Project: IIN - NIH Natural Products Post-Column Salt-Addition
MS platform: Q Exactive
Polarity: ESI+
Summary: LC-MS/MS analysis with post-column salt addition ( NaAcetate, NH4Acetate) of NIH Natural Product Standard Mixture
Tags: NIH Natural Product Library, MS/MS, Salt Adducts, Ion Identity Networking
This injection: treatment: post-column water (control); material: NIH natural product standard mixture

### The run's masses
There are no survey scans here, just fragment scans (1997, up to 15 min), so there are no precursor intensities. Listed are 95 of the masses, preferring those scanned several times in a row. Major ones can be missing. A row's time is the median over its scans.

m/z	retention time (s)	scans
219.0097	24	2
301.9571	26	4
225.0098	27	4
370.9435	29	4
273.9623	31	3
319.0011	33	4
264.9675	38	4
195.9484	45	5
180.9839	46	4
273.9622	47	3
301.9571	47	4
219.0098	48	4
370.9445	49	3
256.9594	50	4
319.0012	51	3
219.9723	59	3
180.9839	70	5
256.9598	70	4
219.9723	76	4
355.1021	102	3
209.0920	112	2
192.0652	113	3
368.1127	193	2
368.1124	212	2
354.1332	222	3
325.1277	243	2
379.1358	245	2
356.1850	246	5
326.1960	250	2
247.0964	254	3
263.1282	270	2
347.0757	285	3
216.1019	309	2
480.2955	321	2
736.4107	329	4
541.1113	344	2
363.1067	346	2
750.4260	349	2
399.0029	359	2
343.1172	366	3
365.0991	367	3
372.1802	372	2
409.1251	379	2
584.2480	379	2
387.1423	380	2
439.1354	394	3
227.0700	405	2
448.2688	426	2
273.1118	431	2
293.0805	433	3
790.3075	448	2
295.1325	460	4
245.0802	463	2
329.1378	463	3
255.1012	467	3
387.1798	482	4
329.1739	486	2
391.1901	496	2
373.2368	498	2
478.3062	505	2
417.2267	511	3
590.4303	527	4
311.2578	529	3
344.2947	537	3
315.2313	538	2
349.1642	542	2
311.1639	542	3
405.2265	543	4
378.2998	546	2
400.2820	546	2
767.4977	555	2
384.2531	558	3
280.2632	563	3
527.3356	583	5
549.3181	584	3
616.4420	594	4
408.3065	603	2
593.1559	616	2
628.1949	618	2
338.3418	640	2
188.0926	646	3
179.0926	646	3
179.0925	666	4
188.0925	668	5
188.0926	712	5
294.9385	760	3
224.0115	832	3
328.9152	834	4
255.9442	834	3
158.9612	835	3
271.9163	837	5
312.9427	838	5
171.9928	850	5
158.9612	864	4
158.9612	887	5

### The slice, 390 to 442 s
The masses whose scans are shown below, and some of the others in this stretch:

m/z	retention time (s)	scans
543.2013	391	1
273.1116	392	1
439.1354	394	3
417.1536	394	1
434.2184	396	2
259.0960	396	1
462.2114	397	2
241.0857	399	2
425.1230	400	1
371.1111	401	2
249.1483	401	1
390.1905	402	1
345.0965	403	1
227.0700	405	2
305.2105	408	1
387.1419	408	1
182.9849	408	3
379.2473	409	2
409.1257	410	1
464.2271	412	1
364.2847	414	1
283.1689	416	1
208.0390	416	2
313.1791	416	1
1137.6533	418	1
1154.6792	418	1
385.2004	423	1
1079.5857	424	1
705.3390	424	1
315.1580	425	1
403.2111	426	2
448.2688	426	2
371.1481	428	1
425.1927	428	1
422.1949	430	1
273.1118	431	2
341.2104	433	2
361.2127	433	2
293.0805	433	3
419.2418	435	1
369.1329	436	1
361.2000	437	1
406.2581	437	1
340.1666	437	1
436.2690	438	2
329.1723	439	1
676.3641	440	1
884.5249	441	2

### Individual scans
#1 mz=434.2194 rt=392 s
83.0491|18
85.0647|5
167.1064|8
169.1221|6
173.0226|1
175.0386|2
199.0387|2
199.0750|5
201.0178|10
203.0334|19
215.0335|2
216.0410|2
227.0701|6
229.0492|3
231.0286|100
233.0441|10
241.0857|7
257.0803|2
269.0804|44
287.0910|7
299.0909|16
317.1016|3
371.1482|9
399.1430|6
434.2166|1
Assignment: Small ions: 169.1221 C10H17O2+, 83.0491 C5H7O+. No confident formula. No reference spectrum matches.

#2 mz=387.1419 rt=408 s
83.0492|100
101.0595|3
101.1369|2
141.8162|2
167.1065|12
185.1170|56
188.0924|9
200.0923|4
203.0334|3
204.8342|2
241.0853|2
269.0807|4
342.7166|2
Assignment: C21H23O7+; most likely C21H22O7 as [M+H]+. No structure assigned. (p = 0.98). Likely class: Coumarins and derivatives.
Peaks:
  83.0492 = C5H7O+
  167.1065 = C10H15O2+
  185.1170 = C10H17O3+
Ranked candidates for C21H22O7 [M+H]+:
  CC=C(C)C(=O)OC(COc1c2ccoc2cc2oc(=O)ccc12)C(C)(C)O (29%)
  CC=C(C)C(=O)OC(C)(C)C(O)COc1c2ccoc2cc2oc(=O)ccc12 (in silico) (3%)
  none of these (68%)

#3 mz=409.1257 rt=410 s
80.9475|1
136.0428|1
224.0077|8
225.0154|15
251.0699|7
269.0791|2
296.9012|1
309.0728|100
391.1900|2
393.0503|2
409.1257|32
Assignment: [M+Na]+ of C21H22O7; probably CC=C(C)C(=O)OC(COc1c2occc2cc2ccc(=O)oc12)C(C)(C)O or a near isomer. (p = 0.81). Likely class: Coumarins and derivatives.
Peaks:
  225.0154 = C11H6NaO4+
  251.0699 = C16H11O3+
  309.0728 = C16H14NaO5+
  409.1257 = C21H22NaO7+ precursor
Ranked candidates for C21H22O7 [M+Na]+:
  CC=C(C)C(=O)OC(COc1c2occc2cc2ccc(=O)oc12)C(C)(C)O (14%)
  CC=C(C)C(=O)OC(C)(C)C(O)COc1c2occc2cc2ccc(=O)oc12 (6%)
  none of these (80%)

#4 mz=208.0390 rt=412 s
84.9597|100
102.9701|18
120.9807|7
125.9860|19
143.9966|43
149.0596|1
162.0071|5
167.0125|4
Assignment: Probably not a sample metabolite as such: calcium adduct ion, CaC7H10N3O2+. (p = 0.80)

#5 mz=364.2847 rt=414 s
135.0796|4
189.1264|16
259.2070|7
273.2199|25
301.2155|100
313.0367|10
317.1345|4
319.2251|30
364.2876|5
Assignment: C22H38NO3+; most likely C22H34O3 as [M+NH4]+. No structure assigned. (p = 0.85).
Peaks:
  189.1264 = C13H17O+
  273.2199 = C19H29O+
  301.2155 = C20H29O2+
  364.2876 = C22H38NO3+ precursor

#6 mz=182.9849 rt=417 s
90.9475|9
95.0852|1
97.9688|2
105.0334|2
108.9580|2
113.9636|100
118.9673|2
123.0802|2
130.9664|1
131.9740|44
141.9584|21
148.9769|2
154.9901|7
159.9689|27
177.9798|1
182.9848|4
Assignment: Reads as inorganic or metal-containing ion. (p = 0.80)

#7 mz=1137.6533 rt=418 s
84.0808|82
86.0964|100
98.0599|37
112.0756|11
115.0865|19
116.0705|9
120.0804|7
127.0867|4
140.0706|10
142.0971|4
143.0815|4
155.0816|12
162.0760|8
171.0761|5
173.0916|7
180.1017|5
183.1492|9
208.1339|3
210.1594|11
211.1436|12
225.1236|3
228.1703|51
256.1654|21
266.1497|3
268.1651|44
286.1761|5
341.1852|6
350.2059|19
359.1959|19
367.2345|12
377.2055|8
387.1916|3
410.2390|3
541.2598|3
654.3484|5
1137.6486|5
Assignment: Tentatively CCC(C)C1NC(=O)C(CCC(N)=O)N(C)C(=O)C(C(C)C)N(C)C(=O)CNC(=O)C2CCCN2C(=O)C(Cc2ccccc2)NC(=O)C(C(C)CC)OC(=O)C(CCC(=O)O)N(C)C(=O)C(C(C)C)NC(=O)C2CCCCN2C1=O or a related isomer (C57H88N10O14, [M+H]+). (p = 0.63).
Peaks:
  84.0808 = C5H10N+
  86.0964 = C5H12N+
  98.0599 = C5H8NO+
  112.0756 = C6H10NO+
  115.0865 = C5H11N2O+
  116.0705 = C5H10NO2+
  120.0804 = C8H10N+
  127.0867 = C6H11N2O+
  140.0706 = C7H10NO2+
  142.0971 = C6H12N3O+
  143.0815 = C6H11N2O2+
  155.0816 = C7H11N2O2+
  162.0760 = C6H12NO4+
  171.0761 = C7H11N2O3+
  173.0916 = C7H13N2O3+
  180.1017 = C10H14NO2+
  183.1492 = C10H19N2O+
  210.1594 = C11H20N3O+
  211.1436 = C11H19N2O2+
  228.1703 = C11H22N3O2+
  256.1654 = C12H22N3O3+
  268.1651 = C13H22N3O3+
  341.1852 = C20H25N2O3+
  359.1959 = C20H27N2O4+
  1137.6486 = C57H89N10O14+ precursor

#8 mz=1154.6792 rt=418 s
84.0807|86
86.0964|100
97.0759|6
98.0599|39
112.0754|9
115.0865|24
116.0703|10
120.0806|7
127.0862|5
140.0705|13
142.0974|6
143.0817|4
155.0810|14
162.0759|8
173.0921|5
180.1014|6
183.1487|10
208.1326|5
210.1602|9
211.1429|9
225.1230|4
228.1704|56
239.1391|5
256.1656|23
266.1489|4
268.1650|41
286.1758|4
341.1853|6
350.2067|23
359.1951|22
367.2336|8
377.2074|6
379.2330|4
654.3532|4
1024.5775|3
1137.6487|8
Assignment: Appears at about the same time as scan 7, and together they fit one molecule, C57H88N10O14, as [M+H]+ there and [M+NH4]+ here. Tentatively CCC(C)C1NC(=O)C(CCC(N)=O)N(C)C(=O)C(C(C)C)N(C)C(=O)CNC(=O)C2CCCN2C(=O)C(Cc2ccccc2)NC(=O)C(C(C)CC)OC(=O)C(CCC(=O)O)N(C)C(=O)C(C(C)C)NC(=O)C2CCCCN2C1=O or a related isomer (C57H88N10O14, [M+NH4]+). (p = 0.63).
Peaks:
  84.0807 = C5H10N+
  86.0964 = C5H12N+
  97.0759 = C5H9N2+
  98.0599 = C5H8NO+
  112.0754 = C6H10NO+
  115.0865 = C5H11N2O+
  116.0703 = C5H10NO2+
  120.0806 = C8H10N+
  127.0862 = C6H11N2O+
  140.0705 = C7H10NO2+
  142.0974 = C6H12N3O+
  143.0817 = C6H11N2O2+
  155.0810 = C7H11N2O2+
  162.0759 = C6H12NO4+
  173.0921 = C7H13N2O3+
  180.1014 = C10H14NO2+
  183.1487 = C10H19N2O+
  208.1326 = C12H18NO2+
  210.1602 = C11H20N3O+
  228.1704 = C11H22N3O2+
  239.1391 = C12H19N2O3+
  256.1656 = C12H22N3O3+
  266.1489 = C13H20N3O3+
  268.1650 = C13H22N3O3+
  341.1853 = C20H25N2O3+
  350.2067 = C18H28N3O4+
  359.1951 = C20H27N2O4+

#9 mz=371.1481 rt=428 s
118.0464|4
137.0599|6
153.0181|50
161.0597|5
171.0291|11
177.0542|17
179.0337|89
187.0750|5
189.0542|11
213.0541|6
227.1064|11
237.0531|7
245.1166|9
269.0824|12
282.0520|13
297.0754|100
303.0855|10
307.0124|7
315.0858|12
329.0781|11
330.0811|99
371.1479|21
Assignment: [M+H]+ of C21H22O6; probably COc1cc(C2CC(=O)c3c(O)cc(O)cc3O2)cc(CC=C(C)C)c1O or a near isomer. (p = 0.87). Likely class: Flavonoids.
Peaks:
  137.0599 = C8H9O2+
  153.0181 = C7H5O4+
  161.0597 = C10H9O2+
  171.0291 = C7H7O5+
  177.0542 = C10H9O3+
  179.0337 = C9H7O4+
  187.0750 = C12H11O2+
  189.0542 = C11H9O3+
  213.0541 = C13H9O3+
  227.1064 = C15H15O2+
  245.1166 = C15H17O3+
  282.0520 = C16H10O5+•
  297.0754 = C17H13O5+
  303.0855 = C16H15O6+
  315.0858 = C17H15O6+
  371.1479 = C21H23O6+ precursor
Ranked candidates for C21H22O6 [M+H]+:
  COc1cc(C2CC(=O)c3c(O)cc(O)cc3O2)cc(CC=C(C)C)c1O (41%)
  SBMET, COc1c(O)cc(C2CC(=O)c3c(O)cc(O)cc3O2)cc1CC=C(C)C (18%)
  none of these (41%)

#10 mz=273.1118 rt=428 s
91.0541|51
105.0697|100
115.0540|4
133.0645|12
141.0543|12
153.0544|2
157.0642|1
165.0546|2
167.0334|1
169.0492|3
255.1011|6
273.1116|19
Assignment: C16H17O4+; most likely C16H16O4 as [M+H]+. No structure assigned. (p = 1.00). Likely class: Linear 1,3-diarylpropanoids.
Peaks:
  91.0541 = C7H7+
  105.0697 = C8H9+
  133.0645 = C9H9O+
  141.0543 = C7H9O3+
  255.1011 = C16H15O3+
  273.1116 = C16H17O4+ precursor

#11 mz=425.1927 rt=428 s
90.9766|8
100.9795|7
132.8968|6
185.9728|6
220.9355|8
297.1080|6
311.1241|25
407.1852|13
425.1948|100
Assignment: Ion formula probably C23H30NaO6+.

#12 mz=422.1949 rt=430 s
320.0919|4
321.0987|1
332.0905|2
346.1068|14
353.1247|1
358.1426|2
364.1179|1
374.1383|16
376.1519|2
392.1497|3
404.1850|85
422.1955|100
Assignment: C25H28NO5+; most likely C25H27NO5 as [M+H]+. No structure assigned. (p = 0.83).
Peaks:
  320.0919 = C19H14NO4+
  374.1383 = C23H20NO4+
  404.1850 = C25H26NO4+
  422.1955 = C25H28NO5+ precursor

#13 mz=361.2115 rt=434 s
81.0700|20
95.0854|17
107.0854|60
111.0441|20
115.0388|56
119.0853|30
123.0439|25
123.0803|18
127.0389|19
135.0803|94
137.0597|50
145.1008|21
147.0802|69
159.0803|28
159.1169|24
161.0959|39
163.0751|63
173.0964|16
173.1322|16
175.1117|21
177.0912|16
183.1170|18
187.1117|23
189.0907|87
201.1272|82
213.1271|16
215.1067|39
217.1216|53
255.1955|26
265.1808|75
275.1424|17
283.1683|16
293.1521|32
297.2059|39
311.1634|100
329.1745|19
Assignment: Small ions: 173.1322 C13H17+, 159.1169 C12H15+, 145.1008 C11H13+, 137.0597 C8H9O2+, 135.0803 C9H11O+, 127.0389 C6H7O3+, 123.0803 C8H11O+, 123.0439 C7H7O2+, 119.0853 C9H11+, 115.0388 C5H7O3+, 111.0441 C6H7O2+, 107.0854 C8H11+, 95.0854 C7H11+, 81.0700 C6H9+. No confident formula. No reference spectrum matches.

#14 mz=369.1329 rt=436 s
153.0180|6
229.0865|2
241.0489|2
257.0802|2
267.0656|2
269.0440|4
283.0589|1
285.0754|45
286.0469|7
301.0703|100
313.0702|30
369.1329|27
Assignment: [M+H]+ of C21H20O6; probably COc1c(O)cc(-c2coc3cc(O)cc(O)c3c2=O)cc1CC=C(C)C or a near isomer. (p = 0.77). Likely class: Isoflavonoids.
Peaks:
  153.0180 = C7H5O4+
  269.0440 = C15H9O5+
  285.0754 = C16H13O5+
  301.0703 = C16H13O6+
  313.0702 = C17H13O6+
  369.1329 = C21H21O6+ precursor
Ranked candidates for C21H20O6 [M+H]+:
  COc1c(O)cc(-c2coc3cc(O)cc(O)c3c2=O)cc1CC=C(C)C (13%)
  2'-Deoxypiscerythrone, COc1cc(-c2coc3cc(O)cc(O)c3c2=O)cc(CC=C(C)C)c1O (3%)
  none of these (84%)

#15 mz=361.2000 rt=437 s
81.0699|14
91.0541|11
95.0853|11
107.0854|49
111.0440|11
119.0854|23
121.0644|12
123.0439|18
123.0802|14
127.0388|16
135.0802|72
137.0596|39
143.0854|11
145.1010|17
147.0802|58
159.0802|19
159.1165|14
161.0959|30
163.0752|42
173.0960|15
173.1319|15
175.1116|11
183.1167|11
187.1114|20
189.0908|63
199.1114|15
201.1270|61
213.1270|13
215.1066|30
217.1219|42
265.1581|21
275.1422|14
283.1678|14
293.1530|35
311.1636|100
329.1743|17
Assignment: C21H29O5+; most likely C21H28O5 as [M+H]+. No structure assigned. (p = 0.83).
Peaks:
  81.0699 = C6H9+
  91.0541 = C7H7+
  95.0853 = C7H11+
  107.0854 = C8H11+
  111.0440 = C6H7O2+
  119.0854 = C9H11+
  121.0644 = C8H9O+
  123.0439 = C7H7O2+
  123.0802 = C8H11O+
  127.0388 = C6H7O3+
  135.0802 = C9H11O+
  137.0596 = C8H9O2+
  143.0854 = C11H11+
  145.1010 = C11H13+
  147.0802 = C10H11O+
  159.0802 = C11H11O+
  159.1165 = C12H15+
  161.0959 = C11H13O+
  163.0752 = C10H11O2+
  173.0960 = C12H13O+
  173.1319 = C13H17+
  175.1116 = C12H15O+
  183.1167 = C14H15+
  187.1114 = C13H15O+
  189.0908 = C12H13O2+
  199.1114 = C14H15O+
  201.1270 = C14H17O+
  213.1270 = C15H17O+
  215.1066 = C14H15O2+
  217.1219 = C14H17O2+
  265.1581 = C19H21O+
  275.1422 = C20H19O+
  293.1530 = C20H21O2+
  311.1636 = C20H23O3+
  329.1743 = C20H25O4+
Ranked candidates for C21H28O5 [M+H]+:
  COC1(CC(C)=CCCC(C)=CC2CC(C)=CC(=O)O2)C=C(C)C(=O)O1 (in silico) (8%)
  COC1(CC=C(C)CCC=C(C)C2CC=C(C)C(=O)O2)OC(=O)C=C1C (in silico) (3%)
  COC1(C=C(C)CCCC(C)=CCCC2=CC(=O)OC2)C=C(C)C(=O)O1 (in silico) (3%)
  none of these (86%)

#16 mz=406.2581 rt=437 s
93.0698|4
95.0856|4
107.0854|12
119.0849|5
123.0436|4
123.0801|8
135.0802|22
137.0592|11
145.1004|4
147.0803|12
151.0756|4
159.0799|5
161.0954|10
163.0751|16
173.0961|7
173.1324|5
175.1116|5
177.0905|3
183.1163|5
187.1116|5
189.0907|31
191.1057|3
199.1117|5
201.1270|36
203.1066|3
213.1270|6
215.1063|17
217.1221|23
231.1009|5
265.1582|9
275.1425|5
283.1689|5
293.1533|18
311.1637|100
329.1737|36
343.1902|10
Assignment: C23H36NO5+; most likely C23H32O5 as [M+NH4]+. No structure assigned. (p = 0.78).
Peaks:
  95.0856 = C7H11+
  107.0854 = C8H11+
  119.0849 = C9H11+
  123.0436 = C7H7O2+
  123.0801 = C8H11O+
  135.0802 = C9H11O+
  137.0592 = C8H9O2+
  145.1004 = C11H13+
  147.0803 = C10H11O+
  159.0799 = C11H11O+
  161.0954 = C11H13O+
  163.0751 = C10H11O2+
  173.0961 = C12H13O+
  173.1324 = C13H17+
  175.1116 = C12H15O+
  183.1163 = C14H15+
  187.1116 = C13H15O+
  189.0907 = C12H13O2+
  199.1117 = C14H15O+
  201.1270 = C14H17O+
  213.1270 = C15H17O+
  215.1063 = C14H15O2+
  217.1221 = C14H17O2+
  231.1009 = C14H15O3+
  275.1425 = C20H19O+
  293.1533 = C20H21O2+
  311.1637 = C20H23O3+
  329.1737 = C20H25O4+
  343.1902 = C21H27O4+

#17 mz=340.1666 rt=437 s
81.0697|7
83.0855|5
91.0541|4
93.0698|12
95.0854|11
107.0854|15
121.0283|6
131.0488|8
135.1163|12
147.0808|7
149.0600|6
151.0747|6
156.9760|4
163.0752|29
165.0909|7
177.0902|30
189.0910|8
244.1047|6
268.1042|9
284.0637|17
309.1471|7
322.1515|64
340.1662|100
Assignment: Small ions: 165.0909 C10H13O2+, 135.1163 C10H15+, 107.0854 C8H11+, 95.0854 C7H11+, 93.0698 C7H9+, 91.0541 C7H7+, 83.0855 C6H11+, 81.0697 C6H9+. No confident formula. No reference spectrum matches.

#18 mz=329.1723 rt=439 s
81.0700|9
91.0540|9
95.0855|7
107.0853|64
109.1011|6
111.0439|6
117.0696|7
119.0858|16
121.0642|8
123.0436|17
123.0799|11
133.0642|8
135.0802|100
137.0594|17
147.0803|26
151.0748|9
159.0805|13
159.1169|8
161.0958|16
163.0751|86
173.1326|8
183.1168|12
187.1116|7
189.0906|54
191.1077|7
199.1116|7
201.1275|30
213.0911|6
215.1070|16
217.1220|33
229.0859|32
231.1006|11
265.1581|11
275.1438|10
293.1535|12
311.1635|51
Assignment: Small ions: 173.1326 C13H17+, 159.1169 C12H15+, 135.0802 C9H11O+, 133.0642 C9H9O+, 123.0799 C8H11O+, 123.0436 C7H7O2+, 121.0642 C8H9O+, 119.0858 C9H11+, 117.0696 C9H9+, 111.0439 C6H7O2+, 109.1011 C8H13+, 107.0853 C8H11+, 95.0855 C7H11+, 91.0540 C7H7+, 81.0700 C6H9+. Tentative formulas, best first: C18H26NaO4+ 0.14. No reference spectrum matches.

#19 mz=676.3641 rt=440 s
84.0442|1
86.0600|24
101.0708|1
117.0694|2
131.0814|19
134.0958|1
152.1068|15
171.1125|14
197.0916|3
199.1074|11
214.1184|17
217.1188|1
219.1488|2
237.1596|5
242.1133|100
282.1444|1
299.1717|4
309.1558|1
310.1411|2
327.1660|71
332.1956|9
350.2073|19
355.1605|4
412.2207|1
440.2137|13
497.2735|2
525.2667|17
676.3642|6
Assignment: Small ions: 171.1125 C8H15N2O2+, 152.1068 C9H14NO+, 131.0814 C5H11N2O2+, 86.0600 C4H8NO+. No confident formula. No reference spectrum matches.

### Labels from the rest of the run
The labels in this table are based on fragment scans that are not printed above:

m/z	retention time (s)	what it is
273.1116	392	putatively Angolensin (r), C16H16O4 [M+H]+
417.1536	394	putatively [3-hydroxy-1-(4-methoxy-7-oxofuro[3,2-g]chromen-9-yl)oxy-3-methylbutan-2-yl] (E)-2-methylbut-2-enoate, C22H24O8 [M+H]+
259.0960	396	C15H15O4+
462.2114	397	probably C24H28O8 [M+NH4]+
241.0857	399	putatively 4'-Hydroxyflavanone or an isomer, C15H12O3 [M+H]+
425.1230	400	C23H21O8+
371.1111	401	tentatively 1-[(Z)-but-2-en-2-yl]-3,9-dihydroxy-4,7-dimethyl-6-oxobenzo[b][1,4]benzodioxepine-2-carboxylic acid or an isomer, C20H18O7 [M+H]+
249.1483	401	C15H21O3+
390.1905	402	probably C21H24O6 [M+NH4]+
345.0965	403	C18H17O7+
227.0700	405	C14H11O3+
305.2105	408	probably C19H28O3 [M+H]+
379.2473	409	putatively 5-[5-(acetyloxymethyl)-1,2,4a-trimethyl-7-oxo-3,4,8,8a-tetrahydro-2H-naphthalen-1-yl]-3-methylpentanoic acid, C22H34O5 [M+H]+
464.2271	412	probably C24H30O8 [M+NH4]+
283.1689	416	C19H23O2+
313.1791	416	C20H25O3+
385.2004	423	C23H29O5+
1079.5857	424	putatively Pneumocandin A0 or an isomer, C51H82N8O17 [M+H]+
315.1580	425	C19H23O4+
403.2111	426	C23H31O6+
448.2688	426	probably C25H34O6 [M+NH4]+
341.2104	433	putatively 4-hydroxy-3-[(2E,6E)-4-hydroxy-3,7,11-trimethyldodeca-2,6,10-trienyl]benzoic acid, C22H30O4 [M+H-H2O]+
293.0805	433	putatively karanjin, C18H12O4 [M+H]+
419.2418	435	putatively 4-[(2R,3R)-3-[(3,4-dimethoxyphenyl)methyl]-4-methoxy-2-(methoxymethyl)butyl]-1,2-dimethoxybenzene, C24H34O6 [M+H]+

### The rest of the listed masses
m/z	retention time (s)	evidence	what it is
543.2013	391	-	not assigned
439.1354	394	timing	probably [M+Na]+ of the molecule that gives 417.1536 (C22H24O8)
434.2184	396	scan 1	not assigned
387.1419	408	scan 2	probably C21H22O7 [M+H]+
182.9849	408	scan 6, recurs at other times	probably an inorganic or metal-containing ion (perhaps background, or a peak's tail)
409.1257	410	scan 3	likely CC=C(C)C(=O)OC(COc1c2occc2cc2ccc(=O)oc12)C(C)(C)O or an isomer, C21H22O7 [M+Na]+
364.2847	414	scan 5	probably C22H34O3 [M+NH4]+
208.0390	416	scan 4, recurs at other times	probably a calcium adduct ion (perhaps background, or a peak's tail)
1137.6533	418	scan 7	tentatively CCC(C)C1NC(=O)C(CCC(N)=O)N(C)C(=O)C(C(C)C)N(C)C(=O)CNC(=O)C2CCCN2C(=O)C(Cc2ccccc2)NC(=O)C(C(C)CC)OC(=O)C(CCC(=O)O)N(C)C(=O)C(C(C)C)NC(=O)C2CCCCN2C1=O or an isomer, C57H88N10O14 [M+H]+
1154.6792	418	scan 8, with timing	probably [M+NH4]+ of the molecule that gives 1137.6533 (C57H88N10O14)
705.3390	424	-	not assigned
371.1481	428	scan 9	likely COc1cc(C2CC(=O)c3c(O)cc(O)cc3O2)cc(CC=C(C)C)c1O or an isomer, C21H22O6 [M+H]+
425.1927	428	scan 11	tentatively C23H30NaO6+
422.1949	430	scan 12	probably C25H27NO5 [M+H]+
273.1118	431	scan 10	probably C16H16O4 [M+H]+
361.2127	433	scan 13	not assigned
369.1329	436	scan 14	likely COc1c(O)cc(-c2coc3cc(O)cc(O)c3c2=O)cc1CC=C(C)C or an isomer, C21H20O6 [M+H]+
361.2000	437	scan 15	probably C21H28O5 [M+H]+
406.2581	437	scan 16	probably C23H32O5 [M+NH4]+
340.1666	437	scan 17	not assigned
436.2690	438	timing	probably [M+NH4]+ of the molecule that gives 419.2418 (C24H34O6)
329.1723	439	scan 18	not assigned
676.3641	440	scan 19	not assigned
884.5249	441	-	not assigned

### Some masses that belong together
- At 394 s, 2 masses probably come from one molecule, putatively [3-hydroxy-1-(4-methoxy-7-oxofuro[3,2-g]chromen-9-yl)oxy-3-methylbutan-2-yl] (E)-2-methylbut-2-enoate (C22H24O8): 417.1536 [M+H]+ and 439.1354 [M+Na]+.
- At 418 s, 2 masses probably come from one molecule, tentatively CCC(C)C1NC(=O)C(CCC(N)=O)N(C)C(=O)C(C(C)C)N(C)C(=O)CNC(=O)C2CCCN2C(=O)C(Cc2ccccc2)NC(=O)C(C(C)CC)OC(=O)C(CCC(=O)O)N(C)C(=O)C(C(C)C)NC(=O)C2CCCCN2C1=O or an isomer (C57H88N10O14): 1137.6533 [M+H]+ and 1154.6792 [M+NH4]+.
- At 435 s, 2 masses probably come from one molecule, putatively 4-[(2R,3R)-3-[(3,4-dimethoxyphenyl)methyl]-4-methoxy-2-(methoxymethyl)butyl]-1,2-dimethoxybenzene (C24H34O6): 419.2418 [M+H]+ and 436.2690 [M+NH4]+.